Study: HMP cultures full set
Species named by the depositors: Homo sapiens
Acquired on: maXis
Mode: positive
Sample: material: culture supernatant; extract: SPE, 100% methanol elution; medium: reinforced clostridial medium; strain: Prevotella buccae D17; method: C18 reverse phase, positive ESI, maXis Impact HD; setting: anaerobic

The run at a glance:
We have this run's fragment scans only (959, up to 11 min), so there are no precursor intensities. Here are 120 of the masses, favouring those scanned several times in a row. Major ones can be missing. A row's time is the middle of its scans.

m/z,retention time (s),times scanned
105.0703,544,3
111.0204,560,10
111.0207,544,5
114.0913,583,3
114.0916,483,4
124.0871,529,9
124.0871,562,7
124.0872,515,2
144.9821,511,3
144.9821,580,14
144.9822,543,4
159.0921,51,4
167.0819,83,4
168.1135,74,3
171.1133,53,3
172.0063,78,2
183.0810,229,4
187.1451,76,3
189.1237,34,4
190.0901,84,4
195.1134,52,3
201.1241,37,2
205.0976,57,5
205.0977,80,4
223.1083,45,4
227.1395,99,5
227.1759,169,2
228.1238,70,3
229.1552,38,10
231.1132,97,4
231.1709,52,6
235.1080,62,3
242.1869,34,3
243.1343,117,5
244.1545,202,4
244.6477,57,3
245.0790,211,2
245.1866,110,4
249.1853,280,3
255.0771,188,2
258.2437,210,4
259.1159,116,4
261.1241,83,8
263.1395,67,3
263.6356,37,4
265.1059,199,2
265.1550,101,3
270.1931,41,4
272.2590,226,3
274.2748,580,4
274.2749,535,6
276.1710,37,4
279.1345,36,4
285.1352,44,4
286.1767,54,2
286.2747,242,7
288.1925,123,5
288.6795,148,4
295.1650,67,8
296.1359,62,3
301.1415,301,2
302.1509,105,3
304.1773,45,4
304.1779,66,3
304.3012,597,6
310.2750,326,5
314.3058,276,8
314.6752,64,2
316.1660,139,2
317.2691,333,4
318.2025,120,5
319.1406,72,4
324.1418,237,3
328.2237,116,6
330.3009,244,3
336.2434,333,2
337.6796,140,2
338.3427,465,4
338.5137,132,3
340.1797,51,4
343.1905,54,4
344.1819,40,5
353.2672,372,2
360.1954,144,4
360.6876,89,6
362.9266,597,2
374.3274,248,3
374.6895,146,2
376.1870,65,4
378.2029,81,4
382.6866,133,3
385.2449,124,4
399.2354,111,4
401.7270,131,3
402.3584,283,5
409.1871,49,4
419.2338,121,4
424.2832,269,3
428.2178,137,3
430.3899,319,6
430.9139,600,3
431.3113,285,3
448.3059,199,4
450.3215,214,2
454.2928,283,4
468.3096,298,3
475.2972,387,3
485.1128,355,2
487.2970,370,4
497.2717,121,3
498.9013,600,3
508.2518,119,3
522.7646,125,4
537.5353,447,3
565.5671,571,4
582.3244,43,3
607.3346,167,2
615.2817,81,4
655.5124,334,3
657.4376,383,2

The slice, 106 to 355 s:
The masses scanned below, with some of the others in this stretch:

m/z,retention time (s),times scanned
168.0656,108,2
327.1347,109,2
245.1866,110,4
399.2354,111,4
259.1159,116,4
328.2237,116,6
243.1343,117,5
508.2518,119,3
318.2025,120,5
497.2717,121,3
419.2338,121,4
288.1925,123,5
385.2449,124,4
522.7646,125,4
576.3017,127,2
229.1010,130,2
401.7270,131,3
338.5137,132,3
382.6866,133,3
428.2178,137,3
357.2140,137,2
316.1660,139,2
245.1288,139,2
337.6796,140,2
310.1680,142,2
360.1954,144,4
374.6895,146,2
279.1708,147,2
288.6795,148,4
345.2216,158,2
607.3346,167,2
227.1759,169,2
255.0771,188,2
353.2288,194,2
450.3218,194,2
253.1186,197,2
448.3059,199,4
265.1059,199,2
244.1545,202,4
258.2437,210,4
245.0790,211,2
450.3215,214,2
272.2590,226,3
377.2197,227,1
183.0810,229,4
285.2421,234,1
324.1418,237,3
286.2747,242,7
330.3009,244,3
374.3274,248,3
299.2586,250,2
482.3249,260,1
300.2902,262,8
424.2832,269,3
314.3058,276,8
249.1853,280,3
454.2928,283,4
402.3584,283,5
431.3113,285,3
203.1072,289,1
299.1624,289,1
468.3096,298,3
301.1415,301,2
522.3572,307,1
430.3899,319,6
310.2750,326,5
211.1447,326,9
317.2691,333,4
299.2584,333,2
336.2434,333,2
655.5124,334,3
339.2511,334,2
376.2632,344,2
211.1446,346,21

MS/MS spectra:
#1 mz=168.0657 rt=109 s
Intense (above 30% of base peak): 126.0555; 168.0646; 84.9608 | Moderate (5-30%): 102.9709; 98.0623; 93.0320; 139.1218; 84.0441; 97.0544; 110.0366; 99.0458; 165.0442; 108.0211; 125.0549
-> Ion C8H10NO3+, likely [M+H]+ of C8H9NO3; structure open. Confidence 0.91.
Peak formulas, by exact mass:
- 168.0646: precursor
- 126.0555: C6H8NO2+ (loss of C2H2O)
- 93.0320: C6H5O+ (loss of C2H5NO2)
- 84.0441: C4H6NO+ (loss of C4H4O2)

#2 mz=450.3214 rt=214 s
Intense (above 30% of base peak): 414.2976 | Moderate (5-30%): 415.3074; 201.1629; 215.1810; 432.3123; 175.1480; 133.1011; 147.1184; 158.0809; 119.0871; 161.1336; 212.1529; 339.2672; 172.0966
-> glycodeoxycholic acid, CC(CCC(=O)NCC(=O)O)C1CCC2C3CCC4CC(O)CCC4(C)C3CC(O)C12C or a close isomer (C26H43NO5, [M+H]+). Confidence 0.93. Likely class: Steroids and steroid derivatives.
Structure candidates for C26H43NO5 [M+H]+, most likely first:
- glycodeoxycholic acid, CC(CCC(=O)NCC(=O)O)C1CCC2C3CCC4CC(O)CCC4(C)C3CC(O)C12C 0.46
- Glycoursodeoxycholic acid, CC(CCC(=O)NCC(=O)O)C1CCC2C3C(O)CC4CC(O)CCC4(C)C3CCC12C 0.08
- not listed 0.46
Peak formulas, by exact mass:
- 432.3123: C26H42NO4+ (loss of H2O)
- 415.3074: C26H41NO3+•
- 414.2976: C26H40NO3+ (loss of 2 H2O)
- 339.2672: C24H35O+
- 201.1629: C15H21+
- 175.1480: C13H19+
- 172.0966: C8H14NO3+
- 158.0809: C7H12NO3+
- 133.1011: C10H13+

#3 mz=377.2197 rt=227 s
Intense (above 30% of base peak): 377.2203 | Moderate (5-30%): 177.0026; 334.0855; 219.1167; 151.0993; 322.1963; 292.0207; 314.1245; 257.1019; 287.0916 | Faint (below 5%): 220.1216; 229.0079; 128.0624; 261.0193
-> Tentative composition C22H30N2NaO2+. This ion alone may not settle the call.

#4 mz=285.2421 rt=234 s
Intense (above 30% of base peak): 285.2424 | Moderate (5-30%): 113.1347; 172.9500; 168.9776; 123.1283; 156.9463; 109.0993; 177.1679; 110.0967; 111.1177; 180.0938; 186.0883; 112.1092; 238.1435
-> Tentative composition C17H33O3+. Some main peaks are unassigned, so the spectrum may be mixed.

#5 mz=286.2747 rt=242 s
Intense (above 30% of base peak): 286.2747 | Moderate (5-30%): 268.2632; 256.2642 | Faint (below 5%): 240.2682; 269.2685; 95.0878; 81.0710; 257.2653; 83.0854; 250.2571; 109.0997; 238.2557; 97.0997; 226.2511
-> Ion C17H36NO2+, likely [M+H]+ of C17H35NO2; structure open. Confidence 0.86.
Structure candidates for C17H35NO2 [M+H]+, most likely first:
- 3-dehydro-15-methylhexadecasphinganine, CC(C)CCCCCCCCCCCC(=O)C(N)CO 0.16
- 2-amino-1-hydroxyheptadecan-3-one, CCCCCCCCCCCCCCC(=O)C(N)CO 0.07
- not listed 0.77
Peak formulas, by exact mass:
- 286.2747: precursor
- 268.2632: C17H34NO+ (loss of H2O)
- 256.2642: C16H34NO+ (loss of CH2O)
- 240.2682: C16H34N+ (loss of CH2O2)
- 109.0997: C8H13+
- 97.0997: C7H13+ (loss of C10H23NO2)
- 83.0854: C6H11+

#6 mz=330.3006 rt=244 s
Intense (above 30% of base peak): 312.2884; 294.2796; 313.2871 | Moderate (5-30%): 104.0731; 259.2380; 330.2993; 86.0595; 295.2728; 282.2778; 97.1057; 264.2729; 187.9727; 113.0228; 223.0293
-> Composition C19H40NO3+; not identified further. Confidence 0.97.
Structure candidates for C19H39NO3 [M+H]+, most likely first:
- Penaresidin B, CC(C)CC(O)CCCCCCCCCCC1NC(CO)C1O 0.07
- Penaresidin A, CCC(C)C(O)CCCCCCCCCCC1NC(CO)C1O 0.04
- not listed 0.89
Peak formulas, by exact mass:
- 330.2993: precursor
- 312.2884: C19H38NO2+ (loss of H2O)
- 294.2796: C19H36NO+ (loss of 2 H2O)
- 282.2778: C18H36NO+ (loss of CH4O2)
- 86.0595: C4H8NO+

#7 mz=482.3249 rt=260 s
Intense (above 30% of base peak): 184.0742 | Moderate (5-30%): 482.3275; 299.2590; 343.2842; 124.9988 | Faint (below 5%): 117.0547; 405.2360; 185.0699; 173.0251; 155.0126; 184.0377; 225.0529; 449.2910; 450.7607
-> Formula candidates: C23H49NO7P+ 0.29. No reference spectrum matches.

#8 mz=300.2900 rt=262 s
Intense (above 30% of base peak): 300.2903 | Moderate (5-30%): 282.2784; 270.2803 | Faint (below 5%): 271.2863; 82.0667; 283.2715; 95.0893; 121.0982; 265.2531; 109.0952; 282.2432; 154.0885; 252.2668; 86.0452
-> Composition C18H38NO2+; not identified further. Confidence 0.99.
Peak formulas, by exact mass:
- 300.2903: precursor
- 282.2784: C18H36NO+ (loss of H2O)
- 270.2803: C17H36NO+ (loss of CH2O)
- 265.2531: C18H33O+ (loss of H2O + NH3)
- 252.2668: C17H34N+ (loss of CH4O2)

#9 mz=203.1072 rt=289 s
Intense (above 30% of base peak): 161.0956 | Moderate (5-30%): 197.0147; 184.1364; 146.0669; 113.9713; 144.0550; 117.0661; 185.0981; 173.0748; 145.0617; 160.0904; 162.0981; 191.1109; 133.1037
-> Ion C13H15O2+, likely [M+H]+ of C13H14O2; structure open. This scan alone may not settle the call. Confidence 0.89.
Structure candidates for C13H14O2 [M+H]+, most likely first:
- octadecanoyl-[ACP], C=C(C)C1Cc2cc(C(C)=O)ccc2O1 0.29
- CC(=O)c1ccc2c(c1)C=CC(C)(C)O2 0.03
- not listed 0.68
Peak formulas, by exact mass:
- 161.0956: C11H13O+ (loss of C2H2O)

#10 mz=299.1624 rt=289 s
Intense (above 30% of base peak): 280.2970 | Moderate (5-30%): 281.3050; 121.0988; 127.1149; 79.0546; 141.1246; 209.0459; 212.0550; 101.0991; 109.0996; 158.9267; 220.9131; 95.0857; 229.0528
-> Low-mass fragments fit 95.0857 C7H11+, 79.0546 C6H7+. No formula scored well. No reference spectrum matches.

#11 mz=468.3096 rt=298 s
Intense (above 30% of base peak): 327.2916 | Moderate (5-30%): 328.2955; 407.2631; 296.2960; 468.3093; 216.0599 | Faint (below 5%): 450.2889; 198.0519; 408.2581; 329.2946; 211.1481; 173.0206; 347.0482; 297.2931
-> lysophosphatidylethanolamine; LPE 17:0; C22H46NO7P; [M+H]+.
Peak formulas, by exact mass:
- 468.3093: precursor
- 296.2960: C19H38NO+ (loss of C3H9O6P)

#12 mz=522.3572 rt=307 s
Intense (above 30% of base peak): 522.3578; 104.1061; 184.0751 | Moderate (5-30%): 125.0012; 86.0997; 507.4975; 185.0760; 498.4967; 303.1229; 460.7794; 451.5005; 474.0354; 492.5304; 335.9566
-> Composition C26H53NO7P+; not identified further.

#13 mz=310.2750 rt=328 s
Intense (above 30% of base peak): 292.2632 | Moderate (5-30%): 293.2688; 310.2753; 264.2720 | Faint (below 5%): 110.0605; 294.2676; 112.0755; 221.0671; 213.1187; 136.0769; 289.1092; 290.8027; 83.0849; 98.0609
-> Composition C19H36NO2+; not identified further. Confidence 1.00.
Peak formulas, by exact mass:
- 310.2753: precursor
- 292.2632: C19H34NO+ (loss of H2O)

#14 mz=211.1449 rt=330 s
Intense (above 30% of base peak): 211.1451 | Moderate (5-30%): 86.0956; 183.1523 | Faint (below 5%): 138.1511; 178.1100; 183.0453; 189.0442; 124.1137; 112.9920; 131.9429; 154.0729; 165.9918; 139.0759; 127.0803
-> Tentative composition C11H19N2O2+.

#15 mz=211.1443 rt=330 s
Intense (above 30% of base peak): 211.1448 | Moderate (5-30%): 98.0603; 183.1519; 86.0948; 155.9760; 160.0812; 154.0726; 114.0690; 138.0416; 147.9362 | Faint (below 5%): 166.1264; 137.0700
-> Ion C11H19N2O2+, likely [M+H]+ of C11H18N2O2; structure open.

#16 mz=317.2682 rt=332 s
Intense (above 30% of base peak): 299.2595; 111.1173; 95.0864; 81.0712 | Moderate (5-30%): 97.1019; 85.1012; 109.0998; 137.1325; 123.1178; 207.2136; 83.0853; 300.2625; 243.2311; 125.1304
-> Lipid MG 15:0 (C18H36O4, [M+H]+); chains and positions are not fixed. Confidence 0.95.
Peak formulas, by exact mass:
- 299.2595: C18H35O3+ (loss of H2O)
- 243.2311: C15H31O2+ (loss of C3H6O2)
- 137.1325: C10H17+
- 111.1173: C8H15+
- 109.0998: C8H13+
- 97.1019: C7H13+
- 95.0864: C7H11+
- 85.1012: C6H13+
- 83.0853: C6H11+

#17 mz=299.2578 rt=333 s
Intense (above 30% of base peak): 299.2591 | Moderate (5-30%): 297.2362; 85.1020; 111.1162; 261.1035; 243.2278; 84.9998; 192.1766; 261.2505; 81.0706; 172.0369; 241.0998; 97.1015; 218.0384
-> Ion C18H35O3+, likely [M+H]+ of C18H34O3; structure open.

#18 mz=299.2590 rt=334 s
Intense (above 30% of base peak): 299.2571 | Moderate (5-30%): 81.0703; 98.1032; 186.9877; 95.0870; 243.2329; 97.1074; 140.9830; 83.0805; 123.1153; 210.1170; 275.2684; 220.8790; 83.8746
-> Tentative composition C18H35O3+.

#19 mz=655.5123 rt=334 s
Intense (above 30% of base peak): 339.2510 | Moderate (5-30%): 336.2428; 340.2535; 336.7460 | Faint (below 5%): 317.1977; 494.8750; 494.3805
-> Comes out with scan 16, and together they fit one molecule, C18H36O4, as [M+H]+ there and [2M+Na]+ here. Lipid MG 15:0 (C18H36O4, [2M+Na]+); chains and positions are not fixed. This ion alone may not settle the call. Confidence 0.91.

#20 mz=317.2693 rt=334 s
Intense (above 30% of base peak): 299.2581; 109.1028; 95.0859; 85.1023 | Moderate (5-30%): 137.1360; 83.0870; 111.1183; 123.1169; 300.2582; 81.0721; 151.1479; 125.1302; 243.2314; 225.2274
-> Tentative composition C18H37O4+. This ion alone may not settle the call.

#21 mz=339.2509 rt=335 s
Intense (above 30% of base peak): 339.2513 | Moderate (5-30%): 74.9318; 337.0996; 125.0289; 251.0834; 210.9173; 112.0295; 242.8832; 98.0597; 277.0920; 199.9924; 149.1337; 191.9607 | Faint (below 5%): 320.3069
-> Elutes with scan 16, and the two masses fit one molecule, C18H36O4, as [M+H]+ there and [M+Na]+ here. That would make the ion C18H36NaO4+.

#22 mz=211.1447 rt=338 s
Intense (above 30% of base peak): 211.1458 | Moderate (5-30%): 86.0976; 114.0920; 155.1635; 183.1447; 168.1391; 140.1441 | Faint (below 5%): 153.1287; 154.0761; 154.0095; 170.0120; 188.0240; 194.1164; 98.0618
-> Neutral losses: HNCO to 168.1391. Low-mass fragments fit 168.1391 C10H18NO+, 140.1441 C9H18N+, 114.0920 C6H12NO+. No formula scored well. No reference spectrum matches.

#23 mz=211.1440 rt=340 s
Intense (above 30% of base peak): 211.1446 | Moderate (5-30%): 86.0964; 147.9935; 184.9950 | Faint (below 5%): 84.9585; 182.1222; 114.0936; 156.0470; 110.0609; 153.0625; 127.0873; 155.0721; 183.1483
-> Ion C11H19N2O2+, likely [M+H]+ of C11H18N2O2; structure open.

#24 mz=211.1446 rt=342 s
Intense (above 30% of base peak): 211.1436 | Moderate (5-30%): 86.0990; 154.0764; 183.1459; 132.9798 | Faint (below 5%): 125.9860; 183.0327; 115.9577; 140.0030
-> Ion C11H19N2O2+, likely [M+H]+ of C11H18N2O2; structure open.

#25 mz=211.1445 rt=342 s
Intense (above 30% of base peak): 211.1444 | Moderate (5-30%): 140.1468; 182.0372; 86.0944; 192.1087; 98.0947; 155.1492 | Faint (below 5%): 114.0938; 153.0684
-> Ion C11H19N2O2+, likely [M+H]+ of C11H18N2O2; structure open.

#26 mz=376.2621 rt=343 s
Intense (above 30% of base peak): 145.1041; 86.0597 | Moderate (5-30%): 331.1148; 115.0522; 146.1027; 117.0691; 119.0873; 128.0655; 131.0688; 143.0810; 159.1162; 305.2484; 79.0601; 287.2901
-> Composition C26H34NO+; not identified further. This scan alone may not settle the call. Some main peaks are unassigned, so the spectrum may be mixed.

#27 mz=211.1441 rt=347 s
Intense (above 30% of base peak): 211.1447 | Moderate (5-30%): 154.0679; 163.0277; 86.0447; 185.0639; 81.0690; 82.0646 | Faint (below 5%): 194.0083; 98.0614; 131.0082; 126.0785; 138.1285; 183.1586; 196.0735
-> Tentative composition C11H19N2O2+.

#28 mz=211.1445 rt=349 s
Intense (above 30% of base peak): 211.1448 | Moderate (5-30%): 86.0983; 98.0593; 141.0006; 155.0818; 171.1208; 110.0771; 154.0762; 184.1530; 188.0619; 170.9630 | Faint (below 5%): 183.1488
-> Composition C11H19N2O2+; not identified further. This scan alone may not settle the call.

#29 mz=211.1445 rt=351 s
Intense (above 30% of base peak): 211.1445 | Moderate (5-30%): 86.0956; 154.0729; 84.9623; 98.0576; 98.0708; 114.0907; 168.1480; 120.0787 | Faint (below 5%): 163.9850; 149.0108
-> Tentative composition C11H19N2O2+.

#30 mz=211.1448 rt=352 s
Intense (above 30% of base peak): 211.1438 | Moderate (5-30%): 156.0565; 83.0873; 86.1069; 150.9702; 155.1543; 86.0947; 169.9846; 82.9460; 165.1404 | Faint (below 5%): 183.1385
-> Composition C11H19N2O2+; not identified further. This scan alone may not settle the call.

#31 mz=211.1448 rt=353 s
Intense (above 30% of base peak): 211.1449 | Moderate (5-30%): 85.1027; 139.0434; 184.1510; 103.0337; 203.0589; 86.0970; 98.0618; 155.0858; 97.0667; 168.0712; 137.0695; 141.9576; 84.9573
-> Composition C11H19N2O2+; not identified further. This scan alone may not settle the call.

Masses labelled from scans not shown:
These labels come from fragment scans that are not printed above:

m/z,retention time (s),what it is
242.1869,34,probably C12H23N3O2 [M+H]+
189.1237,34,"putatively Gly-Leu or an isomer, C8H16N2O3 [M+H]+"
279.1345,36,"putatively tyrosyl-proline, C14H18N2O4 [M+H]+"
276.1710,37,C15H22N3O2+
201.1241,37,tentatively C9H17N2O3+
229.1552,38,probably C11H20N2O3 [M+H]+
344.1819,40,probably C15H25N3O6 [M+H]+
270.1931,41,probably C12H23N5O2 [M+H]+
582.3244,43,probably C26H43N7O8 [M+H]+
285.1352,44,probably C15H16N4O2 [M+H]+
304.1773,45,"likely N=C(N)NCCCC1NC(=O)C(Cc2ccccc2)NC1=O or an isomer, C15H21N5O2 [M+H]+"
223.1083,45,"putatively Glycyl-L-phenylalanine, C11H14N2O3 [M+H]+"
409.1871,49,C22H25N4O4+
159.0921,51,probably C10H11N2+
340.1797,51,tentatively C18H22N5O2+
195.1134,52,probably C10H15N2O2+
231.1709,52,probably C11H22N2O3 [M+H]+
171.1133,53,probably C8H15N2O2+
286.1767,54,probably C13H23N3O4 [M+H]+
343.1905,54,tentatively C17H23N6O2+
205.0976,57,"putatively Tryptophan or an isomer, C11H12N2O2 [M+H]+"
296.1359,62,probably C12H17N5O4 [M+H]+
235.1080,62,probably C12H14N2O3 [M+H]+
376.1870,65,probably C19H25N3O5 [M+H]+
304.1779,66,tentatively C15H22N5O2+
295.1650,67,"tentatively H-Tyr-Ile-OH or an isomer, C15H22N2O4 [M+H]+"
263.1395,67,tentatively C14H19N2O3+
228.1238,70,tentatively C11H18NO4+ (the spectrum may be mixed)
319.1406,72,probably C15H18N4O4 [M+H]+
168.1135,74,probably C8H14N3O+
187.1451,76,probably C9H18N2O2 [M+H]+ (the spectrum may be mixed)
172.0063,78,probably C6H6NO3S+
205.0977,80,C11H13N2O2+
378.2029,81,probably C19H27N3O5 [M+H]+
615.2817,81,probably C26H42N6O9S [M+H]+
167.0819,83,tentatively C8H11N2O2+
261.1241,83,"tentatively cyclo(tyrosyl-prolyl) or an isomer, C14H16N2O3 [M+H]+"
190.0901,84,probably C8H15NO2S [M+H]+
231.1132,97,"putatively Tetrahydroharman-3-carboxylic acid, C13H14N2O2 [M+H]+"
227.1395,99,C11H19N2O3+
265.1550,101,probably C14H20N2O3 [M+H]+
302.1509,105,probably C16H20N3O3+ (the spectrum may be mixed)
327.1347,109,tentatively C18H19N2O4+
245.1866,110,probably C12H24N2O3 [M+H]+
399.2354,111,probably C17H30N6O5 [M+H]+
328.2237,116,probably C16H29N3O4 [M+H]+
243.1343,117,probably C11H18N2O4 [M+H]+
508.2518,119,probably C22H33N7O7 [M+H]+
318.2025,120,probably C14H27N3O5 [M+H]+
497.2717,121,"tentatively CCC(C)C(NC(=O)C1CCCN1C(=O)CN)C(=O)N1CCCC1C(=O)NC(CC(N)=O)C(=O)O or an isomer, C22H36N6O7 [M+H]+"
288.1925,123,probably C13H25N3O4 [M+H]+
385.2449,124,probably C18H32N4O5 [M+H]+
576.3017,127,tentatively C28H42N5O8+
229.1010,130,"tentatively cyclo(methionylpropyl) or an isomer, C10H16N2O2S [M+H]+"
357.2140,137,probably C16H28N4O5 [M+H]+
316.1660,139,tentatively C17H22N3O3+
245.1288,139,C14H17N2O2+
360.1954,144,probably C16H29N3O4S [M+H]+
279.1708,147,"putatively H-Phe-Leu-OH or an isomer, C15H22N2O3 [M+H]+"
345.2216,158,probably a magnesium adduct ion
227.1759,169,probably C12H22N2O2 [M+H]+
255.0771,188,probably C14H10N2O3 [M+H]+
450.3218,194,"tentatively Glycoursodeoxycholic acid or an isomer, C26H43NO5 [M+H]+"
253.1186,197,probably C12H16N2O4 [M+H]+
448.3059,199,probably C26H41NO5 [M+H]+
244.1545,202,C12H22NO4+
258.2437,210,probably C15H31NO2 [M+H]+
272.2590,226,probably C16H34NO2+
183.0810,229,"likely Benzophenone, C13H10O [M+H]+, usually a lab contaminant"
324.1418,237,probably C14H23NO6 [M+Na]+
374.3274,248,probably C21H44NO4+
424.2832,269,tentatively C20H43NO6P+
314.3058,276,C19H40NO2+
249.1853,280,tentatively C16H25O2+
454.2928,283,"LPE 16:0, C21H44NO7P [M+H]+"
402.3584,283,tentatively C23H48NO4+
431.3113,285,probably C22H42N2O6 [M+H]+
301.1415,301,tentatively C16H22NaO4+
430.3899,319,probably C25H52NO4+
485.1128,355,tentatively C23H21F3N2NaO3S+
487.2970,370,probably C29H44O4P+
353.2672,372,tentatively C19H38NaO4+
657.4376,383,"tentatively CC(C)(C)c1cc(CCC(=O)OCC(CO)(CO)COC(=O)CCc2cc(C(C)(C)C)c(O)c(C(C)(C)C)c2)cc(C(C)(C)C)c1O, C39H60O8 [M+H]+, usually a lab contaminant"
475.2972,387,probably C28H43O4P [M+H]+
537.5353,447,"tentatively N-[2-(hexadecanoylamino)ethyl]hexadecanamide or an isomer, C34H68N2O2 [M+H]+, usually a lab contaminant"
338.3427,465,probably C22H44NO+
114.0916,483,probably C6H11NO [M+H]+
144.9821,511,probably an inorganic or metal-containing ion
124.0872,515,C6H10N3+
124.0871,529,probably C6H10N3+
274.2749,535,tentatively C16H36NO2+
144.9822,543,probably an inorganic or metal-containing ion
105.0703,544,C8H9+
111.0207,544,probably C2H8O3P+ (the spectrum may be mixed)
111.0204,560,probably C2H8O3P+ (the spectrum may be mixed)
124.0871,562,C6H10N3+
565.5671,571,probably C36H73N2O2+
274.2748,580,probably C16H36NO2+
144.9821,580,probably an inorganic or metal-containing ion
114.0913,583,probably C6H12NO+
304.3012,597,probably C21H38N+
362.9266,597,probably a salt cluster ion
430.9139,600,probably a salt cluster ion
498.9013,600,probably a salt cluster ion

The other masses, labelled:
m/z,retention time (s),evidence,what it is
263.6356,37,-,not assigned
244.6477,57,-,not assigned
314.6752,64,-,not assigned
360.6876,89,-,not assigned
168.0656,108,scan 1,probably C8H9NO3 [M+H]+
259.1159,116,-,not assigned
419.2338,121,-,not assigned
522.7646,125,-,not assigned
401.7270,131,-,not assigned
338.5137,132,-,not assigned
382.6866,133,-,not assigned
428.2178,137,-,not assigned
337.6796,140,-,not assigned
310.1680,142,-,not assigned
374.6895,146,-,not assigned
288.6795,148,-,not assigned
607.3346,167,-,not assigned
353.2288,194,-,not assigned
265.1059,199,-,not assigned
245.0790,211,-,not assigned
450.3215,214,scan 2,"glycodeoxycholic acid or an isomer, C26H43NO5 [M+H]+"
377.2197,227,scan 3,tentatively C22H30N2NaO2+
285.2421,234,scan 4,tentatively C17H33O3+ (the spectrum may be mixed)
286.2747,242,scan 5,probably C17H35NO2 [M+H]+
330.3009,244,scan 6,C19H40NO3+
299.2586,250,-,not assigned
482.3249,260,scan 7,not assigned
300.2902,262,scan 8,C18H38NO2+
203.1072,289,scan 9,probably C13H14O2 [M+H]+
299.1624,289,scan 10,not assigned
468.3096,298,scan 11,"LPE 17:0, C22H46NO7P [M+H]+"
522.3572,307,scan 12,probably C26H53NO7P+
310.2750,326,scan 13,C19H36NO2+
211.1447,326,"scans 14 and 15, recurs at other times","probably C11H18N2O2 [M+H]+ (perhaps background, or a peak's tail)"
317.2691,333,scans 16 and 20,"MG 15:0, C18H36O4 [M+H]+"
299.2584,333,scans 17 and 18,probably C18H34O3 [M+H]+
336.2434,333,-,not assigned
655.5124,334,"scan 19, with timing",probably [2M+Na]+ of the molecule that gives 317.2691 (MG 15:0)
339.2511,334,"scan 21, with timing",probably [M+Na]+ of the molecule that gives 317.2691 (MG 15:0)
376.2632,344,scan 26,probably C26H34NO+ (the spectrum may be mixed)
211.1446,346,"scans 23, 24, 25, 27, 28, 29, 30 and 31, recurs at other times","probably C11H18N2O2 [M+H]+ (perhaps background, or a peak's tail)"

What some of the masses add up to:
- At 333 s, 3 masses probably come from one molecule, MG 15:0 (C18H36O4): 317.2691 [M+H]+, 339.2511 [M+Na]+ and 655.5124 [2M+Na]+.